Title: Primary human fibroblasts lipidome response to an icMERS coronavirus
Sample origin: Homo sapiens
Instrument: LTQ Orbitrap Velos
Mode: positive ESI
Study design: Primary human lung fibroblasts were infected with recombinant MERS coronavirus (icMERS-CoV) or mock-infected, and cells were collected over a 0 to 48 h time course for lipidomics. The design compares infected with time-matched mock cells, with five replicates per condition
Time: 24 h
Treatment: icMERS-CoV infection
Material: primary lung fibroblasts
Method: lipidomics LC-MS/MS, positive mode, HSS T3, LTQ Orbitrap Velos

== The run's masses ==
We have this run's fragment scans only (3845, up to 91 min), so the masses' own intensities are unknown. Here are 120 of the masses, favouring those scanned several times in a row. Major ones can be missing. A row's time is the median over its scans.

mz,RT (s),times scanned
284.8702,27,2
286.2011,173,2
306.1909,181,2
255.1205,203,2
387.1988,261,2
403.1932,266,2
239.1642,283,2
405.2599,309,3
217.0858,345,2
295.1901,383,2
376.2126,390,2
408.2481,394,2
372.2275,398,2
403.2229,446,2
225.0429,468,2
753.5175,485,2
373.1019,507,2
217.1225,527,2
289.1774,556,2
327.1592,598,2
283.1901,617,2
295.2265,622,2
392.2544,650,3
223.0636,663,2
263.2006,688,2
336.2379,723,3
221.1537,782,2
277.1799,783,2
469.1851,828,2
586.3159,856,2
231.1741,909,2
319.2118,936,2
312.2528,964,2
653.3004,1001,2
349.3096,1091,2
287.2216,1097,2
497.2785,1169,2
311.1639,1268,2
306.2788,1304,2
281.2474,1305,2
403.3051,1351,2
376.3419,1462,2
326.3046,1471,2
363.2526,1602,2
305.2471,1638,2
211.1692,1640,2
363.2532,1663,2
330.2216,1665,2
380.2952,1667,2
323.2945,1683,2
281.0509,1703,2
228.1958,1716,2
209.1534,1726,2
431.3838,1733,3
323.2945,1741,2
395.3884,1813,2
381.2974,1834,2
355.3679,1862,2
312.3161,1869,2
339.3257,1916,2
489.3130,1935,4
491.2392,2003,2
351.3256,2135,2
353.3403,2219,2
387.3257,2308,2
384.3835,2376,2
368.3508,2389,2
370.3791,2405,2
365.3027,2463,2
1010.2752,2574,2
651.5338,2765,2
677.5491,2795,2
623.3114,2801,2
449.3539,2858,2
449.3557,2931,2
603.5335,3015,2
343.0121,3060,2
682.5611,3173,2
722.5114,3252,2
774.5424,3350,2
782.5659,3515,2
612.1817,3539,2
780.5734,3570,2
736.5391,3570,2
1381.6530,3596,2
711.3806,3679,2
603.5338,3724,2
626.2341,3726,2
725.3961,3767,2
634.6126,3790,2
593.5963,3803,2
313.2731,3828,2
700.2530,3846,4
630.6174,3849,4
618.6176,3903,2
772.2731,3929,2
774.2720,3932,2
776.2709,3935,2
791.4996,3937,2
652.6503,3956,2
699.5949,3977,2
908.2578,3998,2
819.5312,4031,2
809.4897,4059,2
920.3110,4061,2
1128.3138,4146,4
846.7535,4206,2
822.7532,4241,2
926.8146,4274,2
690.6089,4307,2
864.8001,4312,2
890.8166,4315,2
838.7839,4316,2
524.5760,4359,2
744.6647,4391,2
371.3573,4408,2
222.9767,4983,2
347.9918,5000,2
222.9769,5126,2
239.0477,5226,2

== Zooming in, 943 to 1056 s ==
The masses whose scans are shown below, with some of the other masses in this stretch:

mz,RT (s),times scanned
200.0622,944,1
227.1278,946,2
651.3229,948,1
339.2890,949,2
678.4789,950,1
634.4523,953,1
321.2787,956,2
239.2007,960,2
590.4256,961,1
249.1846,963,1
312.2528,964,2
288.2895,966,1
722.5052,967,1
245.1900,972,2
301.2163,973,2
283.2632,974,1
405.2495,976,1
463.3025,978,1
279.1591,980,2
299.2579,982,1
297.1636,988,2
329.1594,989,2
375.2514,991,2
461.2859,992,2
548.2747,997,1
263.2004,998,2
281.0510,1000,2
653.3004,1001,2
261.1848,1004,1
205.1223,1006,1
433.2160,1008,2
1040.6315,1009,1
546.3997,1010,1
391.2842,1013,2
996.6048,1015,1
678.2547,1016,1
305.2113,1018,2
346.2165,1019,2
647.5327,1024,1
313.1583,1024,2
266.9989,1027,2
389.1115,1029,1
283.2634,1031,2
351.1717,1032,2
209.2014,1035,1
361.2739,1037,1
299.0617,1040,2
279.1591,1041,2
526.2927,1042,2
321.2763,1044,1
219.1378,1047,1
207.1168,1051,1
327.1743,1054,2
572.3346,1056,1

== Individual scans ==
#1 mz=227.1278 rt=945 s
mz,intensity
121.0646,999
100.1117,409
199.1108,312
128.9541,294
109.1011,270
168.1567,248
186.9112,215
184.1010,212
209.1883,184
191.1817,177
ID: Best ion formula, uncertain: C12H19O4+.

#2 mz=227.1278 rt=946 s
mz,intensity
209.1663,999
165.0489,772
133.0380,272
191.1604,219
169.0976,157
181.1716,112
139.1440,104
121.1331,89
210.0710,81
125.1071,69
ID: Ion formula C12H19O4+; adduct and structure open. A better scan would help confirm this. Much of the strong signal is not assigned to this ion.

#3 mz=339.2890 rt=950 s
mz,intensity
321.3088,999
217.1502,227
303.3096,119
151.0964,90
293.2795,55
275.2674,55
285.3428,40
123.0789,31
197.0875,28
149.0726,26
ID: Ion formula C21H39O3+; adduct and structure open. A better scan would help confirm this. Much of the strong signal is not assigned to this ion.

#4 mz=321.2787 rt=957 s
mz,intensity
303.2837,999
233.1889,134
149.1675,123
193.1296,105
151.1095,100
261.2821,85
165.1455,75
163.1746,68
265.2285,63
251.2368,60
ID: Best ion formula, uncertain: C21H37O2+. Much of the strong signal is not assigned to this ion.

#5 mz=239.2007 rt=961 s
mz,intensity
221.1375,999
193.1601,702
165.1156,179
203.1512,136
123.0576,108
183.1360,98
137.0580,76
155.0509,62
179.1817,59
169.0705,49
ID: Ion formula C15H27O2+; adduct and structure open. A better scan would help confirm this. Much of the strong signal is not assigned to this ion.

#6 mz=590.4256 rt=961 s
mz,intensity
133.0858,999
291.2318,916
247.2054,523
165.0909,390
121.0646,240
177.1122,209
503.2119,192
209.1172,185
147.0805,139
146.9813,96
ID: Likely formula C31H56O9 ([M+NH4]+, ion C31H60NO9+). (p = 0.97).
Chance of each structure for C31H56O9 [M+NH4]+: CCCCCCCCCc1ccc(OCCOCCOCCOCCOCCOCCOCCOCCO)cc1 (0.48); CCC(C)CCC(CC)c1ccc(OCCOCCOCCOCCOCCOCCOCCOCCO)cc1 (0.04); CCCCCCC(C)(C)c1ccc(OCCOCCOCCOCCOCCOCCOCCOCCO)cc1 (0.04); CCCCC(CCCC)c1ccc(OCCOCCOCCOCCOCCOCCOCCOCCO)cc1 (0.03); not listed (0.41)
Peaks: 121.0646: C8H9O+; 147.0805: C10H11O+; 165.0909: C10H13O2+; 209.1172: C12H17O3+; 247.2054: C17H27O+; 291.2318: C19H31O2+

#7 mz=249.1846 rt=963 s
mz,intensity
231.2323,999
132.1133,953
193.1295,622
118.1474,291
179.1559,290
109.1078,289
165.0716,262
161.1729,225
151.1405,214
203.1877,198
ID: Ion formula C16H25O2+; adduct and structure open. A better scan would help confirm this. Much of the strong signal is not assigned to this ion.

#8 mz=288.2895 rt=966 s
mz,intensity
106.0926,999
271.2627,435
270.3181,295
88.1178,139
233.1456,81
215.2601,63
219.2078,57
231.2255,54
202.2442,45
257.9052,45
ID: Best ion formula, uncertain: C17H38NO2+. Much of the strong signal is not assigned to this ion.

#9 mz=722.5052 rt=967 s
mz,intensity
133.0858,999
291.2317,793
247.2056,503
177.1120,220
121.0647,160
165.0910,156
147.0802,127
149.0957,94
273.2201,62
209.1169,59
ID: Tentatively CCCCCCCCCc1ccc(OCCOCCOCCOCCOCCOCCOCCOCCOCCOCCOCCO)cc1 or a related isomer (C37H68O12, [M+NH4]+). (p = 0.53). Class: Phenol ethers.
Chance of each structure for C37H68O12 [M+NH4]+: CCCCCCCCCc1ccc(OCCOCCOCCOCCOCCOCCOCCOCCOCCOCCOCCO)cc1 (0.39); CCCCCCC(C)(C)c1ccc(OCCOCCOCCOCCOCCOCCOCCOCCOCCOCCOCCO)cc1 (0.05); CCC(C)CCC(CC)c1ccc(OCCOCCOCCOCCOCCOCCOCCOCCOCCOCCOCCO)cc1 (0.05); CCCCCC(C)(CC)c1ccc(OCCOCCOCCOCCOCCOCCOCCOCCOCCOCCOCCO)cc1 (0.04); not listed (0.47)
Peaks: 121.0647: C8H9O+; 133.0858: C6H13O3+; 147.0802: C10H11O+; 149.0957: C10H13O+; 165.0910: C10H13O2+; 177.1120: C8H17O4+; 209.1169: C12H17O3+; 247.2056: C17H27O+; 273.2201: C19H29O+; 291.2317: C19H31O2+

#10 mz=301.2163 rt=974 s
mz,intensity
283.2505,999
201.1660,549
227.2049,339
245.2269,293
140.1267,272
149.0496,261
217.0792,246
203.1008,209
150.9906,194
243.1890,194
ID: Ion formula C20H29O2+; adduct and structure open. A better scan would help confirm this. Much of the strong signal is not assigned to this ion.

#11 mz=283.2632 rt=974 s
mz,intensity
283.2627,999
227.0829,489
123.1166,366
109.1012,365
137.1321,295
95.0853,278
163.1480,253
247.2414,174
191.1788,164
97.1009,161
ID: Likely formula C18H34O2 ([M+H]+, ion C18H35O2+). (p = 0.73).
Peaks: 95.0853: C7H11+; 97.1009: C7H13+; 109.1012: C8H13+; 123.1166: C9H15+; 137.1321: C10H17+; 247.2414: C18H31+; 283.2627: precursor

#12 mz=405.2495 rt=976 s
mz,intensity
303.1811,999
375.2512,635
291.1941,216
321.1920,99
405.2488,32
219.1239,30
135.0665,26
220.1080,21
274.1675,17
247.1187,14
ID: Ranked ion formulas (unconfirmed): C21H33N4O4+, score 0.39.

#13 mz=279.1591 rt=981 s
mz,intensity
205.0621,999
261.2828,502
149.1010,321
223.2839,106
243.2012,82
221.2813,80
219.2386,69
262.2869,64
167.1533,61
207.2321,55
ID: Ion formula C16H23O4+; adduct and structure open. A better scan would help confirm this. Much of the strong signal is not assigned to this ion.

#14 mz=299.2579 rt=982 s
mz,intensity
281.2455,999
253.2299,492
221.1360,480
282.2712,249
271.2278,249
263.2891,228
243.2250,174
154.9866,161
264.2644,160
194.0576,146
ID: Best ion formula, uncertain: C18H35O3+. Much of the strong signal is not assigned to this ion.

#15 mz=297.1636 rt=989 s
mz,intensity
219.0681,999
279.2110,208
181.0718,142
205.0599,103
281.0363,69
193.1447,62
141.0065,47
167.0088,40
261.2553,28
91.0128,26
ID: Ion formula C23H21+; adduct and structure open. A better scan would help confirm this. Much of the strong signal is not assigned to this ion.

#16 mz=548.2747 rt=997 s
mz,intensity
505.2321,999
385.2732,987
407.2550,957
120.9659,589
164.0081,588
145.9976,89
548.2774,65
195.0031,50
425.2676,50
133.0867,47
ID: A weak lead: LPE 22:6, C27H44NO7P, [M+Na]+. (p = 0.66).
Peaks: 145.9976: C2H6NNaO3P+; 164.0081: C2H8NNaO4P+; 195.0031: C3H9NaO6P+; 385.2732: C25H37O3+; 407.2550: C25H36NaO3+; 505.2321: C25H39NaO7P+; 548.2774: precursor

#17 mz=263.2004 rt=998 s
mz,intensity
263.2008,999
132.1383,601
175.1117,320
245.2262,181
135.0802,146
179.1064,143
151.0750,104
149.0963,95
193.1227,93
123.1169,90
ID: Likely formula C17H26O2 ([M+H]+, ion C17H27O2+). (p = 0.74).
Peaks: 123.1169: C9H15+; 135.0802: C9H11O+; 149.0963: C10H13O+; 151.0750: C9H11O2+; 175.1117: C12H15O+; 179.1064: C11H15O2+; 193.1227: C12H17O2+; 263.2008: precursor

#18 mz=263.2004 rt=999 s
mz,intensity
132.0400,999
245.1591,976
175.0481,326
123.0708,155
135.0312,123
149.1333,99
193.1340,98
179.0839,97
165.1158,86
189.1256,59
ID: Ion formula C17H27O2+; adduct and structure open. A better scan would help confirm this. Much of the strong signal is not assigned to this ion.

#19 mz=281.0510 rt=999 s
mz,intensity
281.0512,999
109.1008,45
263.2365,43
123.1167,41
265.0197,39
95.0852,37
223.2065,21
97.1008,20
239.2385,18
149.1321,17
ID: No annotation.

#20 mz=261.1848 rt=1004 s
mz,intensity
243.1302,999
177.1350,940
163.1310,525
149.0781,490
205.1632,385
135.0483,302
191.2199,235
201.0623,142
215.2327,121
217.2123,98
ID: Best ion formula, uncertain: C17H25O2+. A better scan would help confirm this. Much of the strong signal is not assigned to this ion.

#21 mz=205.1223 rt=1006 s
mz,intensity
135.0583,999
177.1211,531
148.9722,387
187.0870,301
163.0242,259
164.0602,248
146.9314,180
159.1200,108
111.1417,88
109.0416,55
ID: Ion formula C13H17O2+; adduct and structure open. A better scan would help confirm this. Much of the strong signal is not assigned to this ion.

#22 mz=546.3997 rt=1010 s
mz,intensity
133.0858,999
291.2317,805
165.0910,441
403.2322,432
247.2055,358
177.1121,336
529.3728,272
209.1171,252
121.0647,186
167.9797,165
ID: Tentatively CCCCCCCCCc1ccc(OCCOCCOCCOCCOCCOCCOCCO)cc1 or a related isomer (C29H52O8, [M+NH4]+). (p = 0.51).
Chance of each structure for C29H52O8 [M+NH4]+: CCCCCCCCCc1ccc(OCCOCCOCCOCCOCCOCCOCCO)cc1 (0.21); CCCCCCC(C)(C)c1ccc(OCCOCCOCCOCCOCCOCCOCCO)cc1 (0.17); not listed (0.62)
Peaks: 121.0647: C8H9O+; 165.0910: C10H13O2+; 209.1171: C12H17O3+; 247.2055: C17H27O+; 291.2317: C19H31O2+; 403.2322: C20H35O8+; 529.3728: C29H53O8+

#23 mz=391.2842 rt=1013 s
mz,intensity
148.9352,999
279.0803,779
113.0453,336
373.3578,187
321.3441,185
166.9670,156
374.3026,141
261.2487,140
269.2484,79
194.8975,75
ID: Best ion formula, uncertain: C24H39O4+. Much of the strong signal is not assigned to this ion.

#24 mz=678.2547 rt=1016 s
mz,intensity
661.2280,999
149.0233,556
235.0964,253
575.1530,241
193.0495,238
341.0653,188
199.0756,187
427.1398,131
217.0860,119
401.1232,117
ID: Likely formula C36H36O12 ([M+NH4]+, ion C36H40NO12+). (p = 0.71).
Chance of each structure for C36H36O12 [M+NH4]+: CC1(C)COC(=O)c2ccc(cc2)C(=O)OCCOC(=O)c2ccc(cc2)C(=O)OCC(C)(C)COC(=O)c2ccc(cc2)C(=O)OC1 (in silico) (0.06); CC1(C)COC(=O)c2cccc(c2)C(=O)OCCOC(=O)c2cccc(c2)C(=O)OCC(C)(C)COC(=O)c2cccc(c2)C(=O)OC1 (in silico) (0.05); not listed (0.89)
Peaks: 149.0233: C8H5O3+; 193.0495: C10H9O4+; 199.0756: C13H11O2+; 217.0860: C13H13O3+; 235.0964: C13H15O4+; 341.0653: C18H13O7+; 401.1232: C21H21O8+; 427.1398: C23H23O8+; 575.1530: C31H27O11+; 661.2280: C36H37O12+

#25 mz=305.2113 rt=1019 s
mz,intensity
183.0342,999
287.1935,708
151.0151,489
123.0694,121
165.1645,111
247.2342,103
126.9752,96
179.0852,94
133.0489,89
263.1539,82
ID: Ion formula C19H29O3+; adduct and structure open. A better scan would help confirm this. Much of the strong signal is not assigned to this ion.

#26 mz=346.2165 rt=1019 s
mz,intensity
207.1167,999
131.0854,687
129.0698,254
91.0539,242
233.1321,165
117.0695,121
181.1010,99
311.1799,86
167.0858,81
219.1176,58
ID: Best ion formula, uncertain: C24H28NO+. (p = 0.82).
Peaks: 91.0539: C7H7+; 117.0695: C9H9+; 129.0698: C10H9+; 131.0854: C10H11+; 167.0858: C13H11+; 181.1010: C14H13+; 207.1167: C16H15+; 233.1321: C18H17+; 311.1799: C24H23+

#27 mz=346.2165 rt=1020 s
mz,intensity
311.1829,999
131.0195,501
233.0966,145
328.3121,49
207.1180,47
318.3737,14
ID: Best ion formula, uncertain: C24H28NO+. A better scan would help confirm this.

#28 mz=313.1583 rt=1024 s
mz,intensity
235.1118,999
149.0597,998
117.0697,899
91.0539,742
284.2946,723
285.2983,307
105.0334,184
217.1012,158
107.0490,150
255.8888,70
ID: Best ion formula, uncertain: C23H21O+. This spectrum alone may not be enough to confirm it. (p = 0.77).
Chance of each structure for C23H20O [M+H]+: 1,3,5-triphenylpent-4-en-1-one, O=C(CC(C=Cc1ccccc1)c1ccccc1)c1ccccc1 (0.13); not listed (0.87)
Peaks: 91.0539: C7H7+; 105.0334: C7H5O+; 107.0490: C7H7O+; 117.0697: C9H9+; 217.1012: C17H13+; 235.1118: C17H15O+

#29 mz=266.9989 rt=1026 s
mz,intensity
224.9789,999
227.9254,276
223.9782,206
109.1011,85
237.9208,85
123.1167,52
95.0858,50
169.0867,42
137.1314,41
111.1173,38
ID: No confident match or formula.

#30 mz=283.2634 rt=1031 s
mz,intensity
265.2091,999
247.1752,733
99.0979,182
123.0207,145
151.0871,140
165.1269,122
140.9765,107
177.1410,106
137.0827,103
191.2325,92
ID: Ion formula C18H35O2+; adduct and structure open. A better scan would help confirm this. Much of the strong signal is not assigned to this ion.

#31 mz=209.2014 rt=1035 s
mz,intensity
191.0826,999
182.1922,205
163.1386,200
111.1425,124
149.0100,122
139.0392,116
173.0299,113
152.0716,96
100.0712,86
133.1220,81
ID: Not annotated.

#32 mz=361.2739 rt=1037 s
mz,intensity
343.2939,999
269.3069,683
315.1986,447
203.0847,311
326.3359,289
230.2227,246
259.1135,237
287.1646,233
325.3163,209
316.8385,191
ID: Best ion formula, uncertain: C23H37O3+. A better scan would help confirm this. Much of the strong signal is not assigned to this ion.

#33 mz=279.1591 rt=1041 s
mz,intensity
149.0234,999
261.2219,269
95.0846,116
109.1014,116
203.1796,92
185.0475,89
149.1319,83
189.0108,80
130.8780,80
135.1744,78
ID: Likely formula C16H22O4 ([M+H]+, ion C16H23O4+). (p = 0.84). Class: Benzene and substituted derivatives. A better scan would help confirm this.
Peaks: 95.0846: C7H11+; 109.1014: C8H13+; 149.0234: C8H5O3+; 149.1319: C11H17+

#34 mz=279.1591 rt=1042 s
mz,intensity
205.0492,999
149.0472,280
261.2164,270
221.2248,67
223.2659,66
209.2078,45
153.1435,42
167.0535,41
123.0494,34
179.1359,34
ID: Ion formula C16H23O4+; adduct and structure open. A better scan would help confirm this. Much of the strong signal is not assigned to this ion.

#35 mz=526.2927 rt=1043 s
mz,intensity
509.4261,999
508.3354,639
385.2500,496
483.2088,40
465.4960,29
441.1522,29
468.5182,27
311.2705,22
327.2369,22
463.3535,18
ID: Ion formula C27H45NO7P+; adduct and structure open. A better scan would help confirm this. Much of the strong signal is not assigned to this ion.

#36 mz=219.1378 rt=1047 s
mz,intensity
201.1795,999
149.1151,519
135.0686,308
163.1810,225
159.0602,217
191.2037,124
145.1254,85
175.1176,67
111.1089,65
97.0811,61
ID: Ion formula C14H19O2+; adduct and structure open. A better scan would help confirm this. Much of the strong signal is not assigned to this ion.

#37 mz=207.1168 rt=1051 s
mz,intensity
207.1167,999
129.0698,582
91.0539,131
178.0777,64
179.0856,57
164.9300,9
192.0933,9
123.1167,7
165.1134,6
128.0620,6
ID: Ion formula C16H15+; adduct and structure open. (p = 1.00).
Peaks: 91.0539: C7H7+; 129.0698: C10H9+; 178.0777: C14H10+•; 179.0856: C14H11+; 207.1167: precursor

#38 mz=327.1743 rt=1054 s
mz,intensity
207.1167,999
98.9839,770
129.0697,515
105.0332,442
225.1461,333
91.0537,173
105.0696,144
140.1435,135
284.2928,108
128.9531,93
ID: Best ion formula, uncertain: C24H23O+. (p = 0.57).
Chance of each structure for C24H22O [M+H]+: O=C(CC(CC=Cc1ccccc1)c1ccccc1)c1ccccc1 (in silico) (0.15); not listed (0.85)
Peaks: 91.0537: C7H7+; 105.0332: C7H5O+; 105.0696: C8H9+; 129.0697: C10H9+; 207.1167: C16H15+

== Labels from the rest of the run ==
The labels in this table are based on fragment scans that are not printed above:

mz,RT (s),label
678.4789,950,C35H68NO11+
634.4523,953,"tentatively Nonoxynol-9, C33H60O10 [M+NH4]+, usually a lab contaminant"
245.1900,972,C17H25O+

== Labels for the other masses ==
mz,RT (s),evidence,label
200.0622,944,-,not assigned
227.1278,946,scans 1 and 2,tentatively C12H19O4+
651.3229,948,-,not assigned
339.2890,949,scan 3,probably C21H39O3+ (the spectrum may be mixed)
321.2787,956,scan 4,tentatively C21H37O2+ (the spectrum may be mixed)
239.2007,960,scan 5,probably C15H27O2+ (the spectrum may be mixed)
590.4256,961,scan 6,probably C31H56O9 [M+NH4]+
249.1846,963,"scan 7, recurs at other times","probably C16H25O2+ (the spectrum may be mixed) (perhaps background, or a peak's tail)"
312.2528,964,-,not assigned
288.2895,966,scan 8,tentatively C17H38NO2+ (the spectrum may be mixed)
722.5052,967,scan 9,"tentatively CCCCCCCCCc1ccc(OCCOCCOCCOCCOCCOCCOCCOCCOCCOCCOCCO)cc1 or an isomer, C37H68O12 [M+NH4]+, usually a lab contaminant"
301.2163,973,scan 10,probably C20H29O2+ (the spectrum may be mixed)
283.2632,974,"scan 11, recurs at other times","probably C18H34O2 [M+H]+ (perhaps background, or a peak's tail)"
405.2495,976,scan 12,not assigned
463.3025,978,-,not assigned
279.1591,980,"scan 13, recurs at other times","probably C16H23O4+ (the spectrum may be mixed) (perhaps background, or a peak's tail)"
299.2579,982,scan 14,tentatively C18H35O3+ (the spectrum may be mixed)
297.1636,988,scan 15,probably C23H21+ (the spectrum may be mixed)
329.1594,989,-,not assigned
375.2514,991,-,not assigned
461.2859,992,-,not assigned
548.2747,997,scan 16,"tentatively LPE 22:6, C27H44NO7P [M+Na]+"
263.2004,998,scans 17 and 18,probably C17H26O2 [M+H]+
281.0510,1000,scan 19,not assigned
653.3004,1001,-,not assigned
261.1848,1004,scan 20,tentatively C17H25O2+ (the spectrum may be mixed)
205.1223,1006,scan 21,probably C13H17O2+ (the spectrum may be mixed)
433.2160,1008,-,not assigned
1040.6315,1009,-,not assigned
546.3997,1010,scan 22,"tentatively CCCCCCCCCc1ccc(OCCOCCOCCOCCOCCOCCOCCO)cc1 or an isomer, C29H52O8 [M+NH4]+, usually a lab contaminant"
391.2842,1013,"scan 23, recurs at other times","tentatively C24H39O4+ (the spectrum may be mixed) (perhaps background, or a peak's tail)"
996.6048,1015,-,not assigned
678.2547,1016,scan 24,probably C36H36O12 [M+NH4]+
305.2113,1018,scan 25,probably C19H29O3+ (the spectrum may be mixed)
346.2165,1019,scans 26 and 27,tentatively C24H28NO+
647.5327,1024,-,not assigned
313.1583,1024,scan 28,tentatively C23H21O+
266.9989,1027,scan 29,not assigned
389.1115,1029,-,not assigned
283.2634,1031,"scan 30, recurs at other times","probably C18H35O2+ (the spectrum may be mixed) (perhaps background, or a peak's tail)"
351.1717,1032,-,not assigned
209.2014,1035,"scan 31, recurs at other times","not assigned (perhaps background, or a peak's tail)"
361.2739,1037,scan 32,tentatively C23H37O3+ (the spectrum may be mixed)
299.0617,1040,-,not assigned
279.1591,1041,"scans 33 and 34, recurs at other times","probably C16H22O4 [M+H]+ (perhaps background, or a peak's tail)"
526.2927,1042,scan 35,probably C27H45NO7P+ (the spectrum may be mixed)
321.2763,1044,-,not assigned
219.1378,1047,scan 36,probably C14H19O2+ (the spectrum may be mixed)
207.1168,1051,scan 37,C16H15+
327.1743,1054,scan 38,tentatively C24H23O+
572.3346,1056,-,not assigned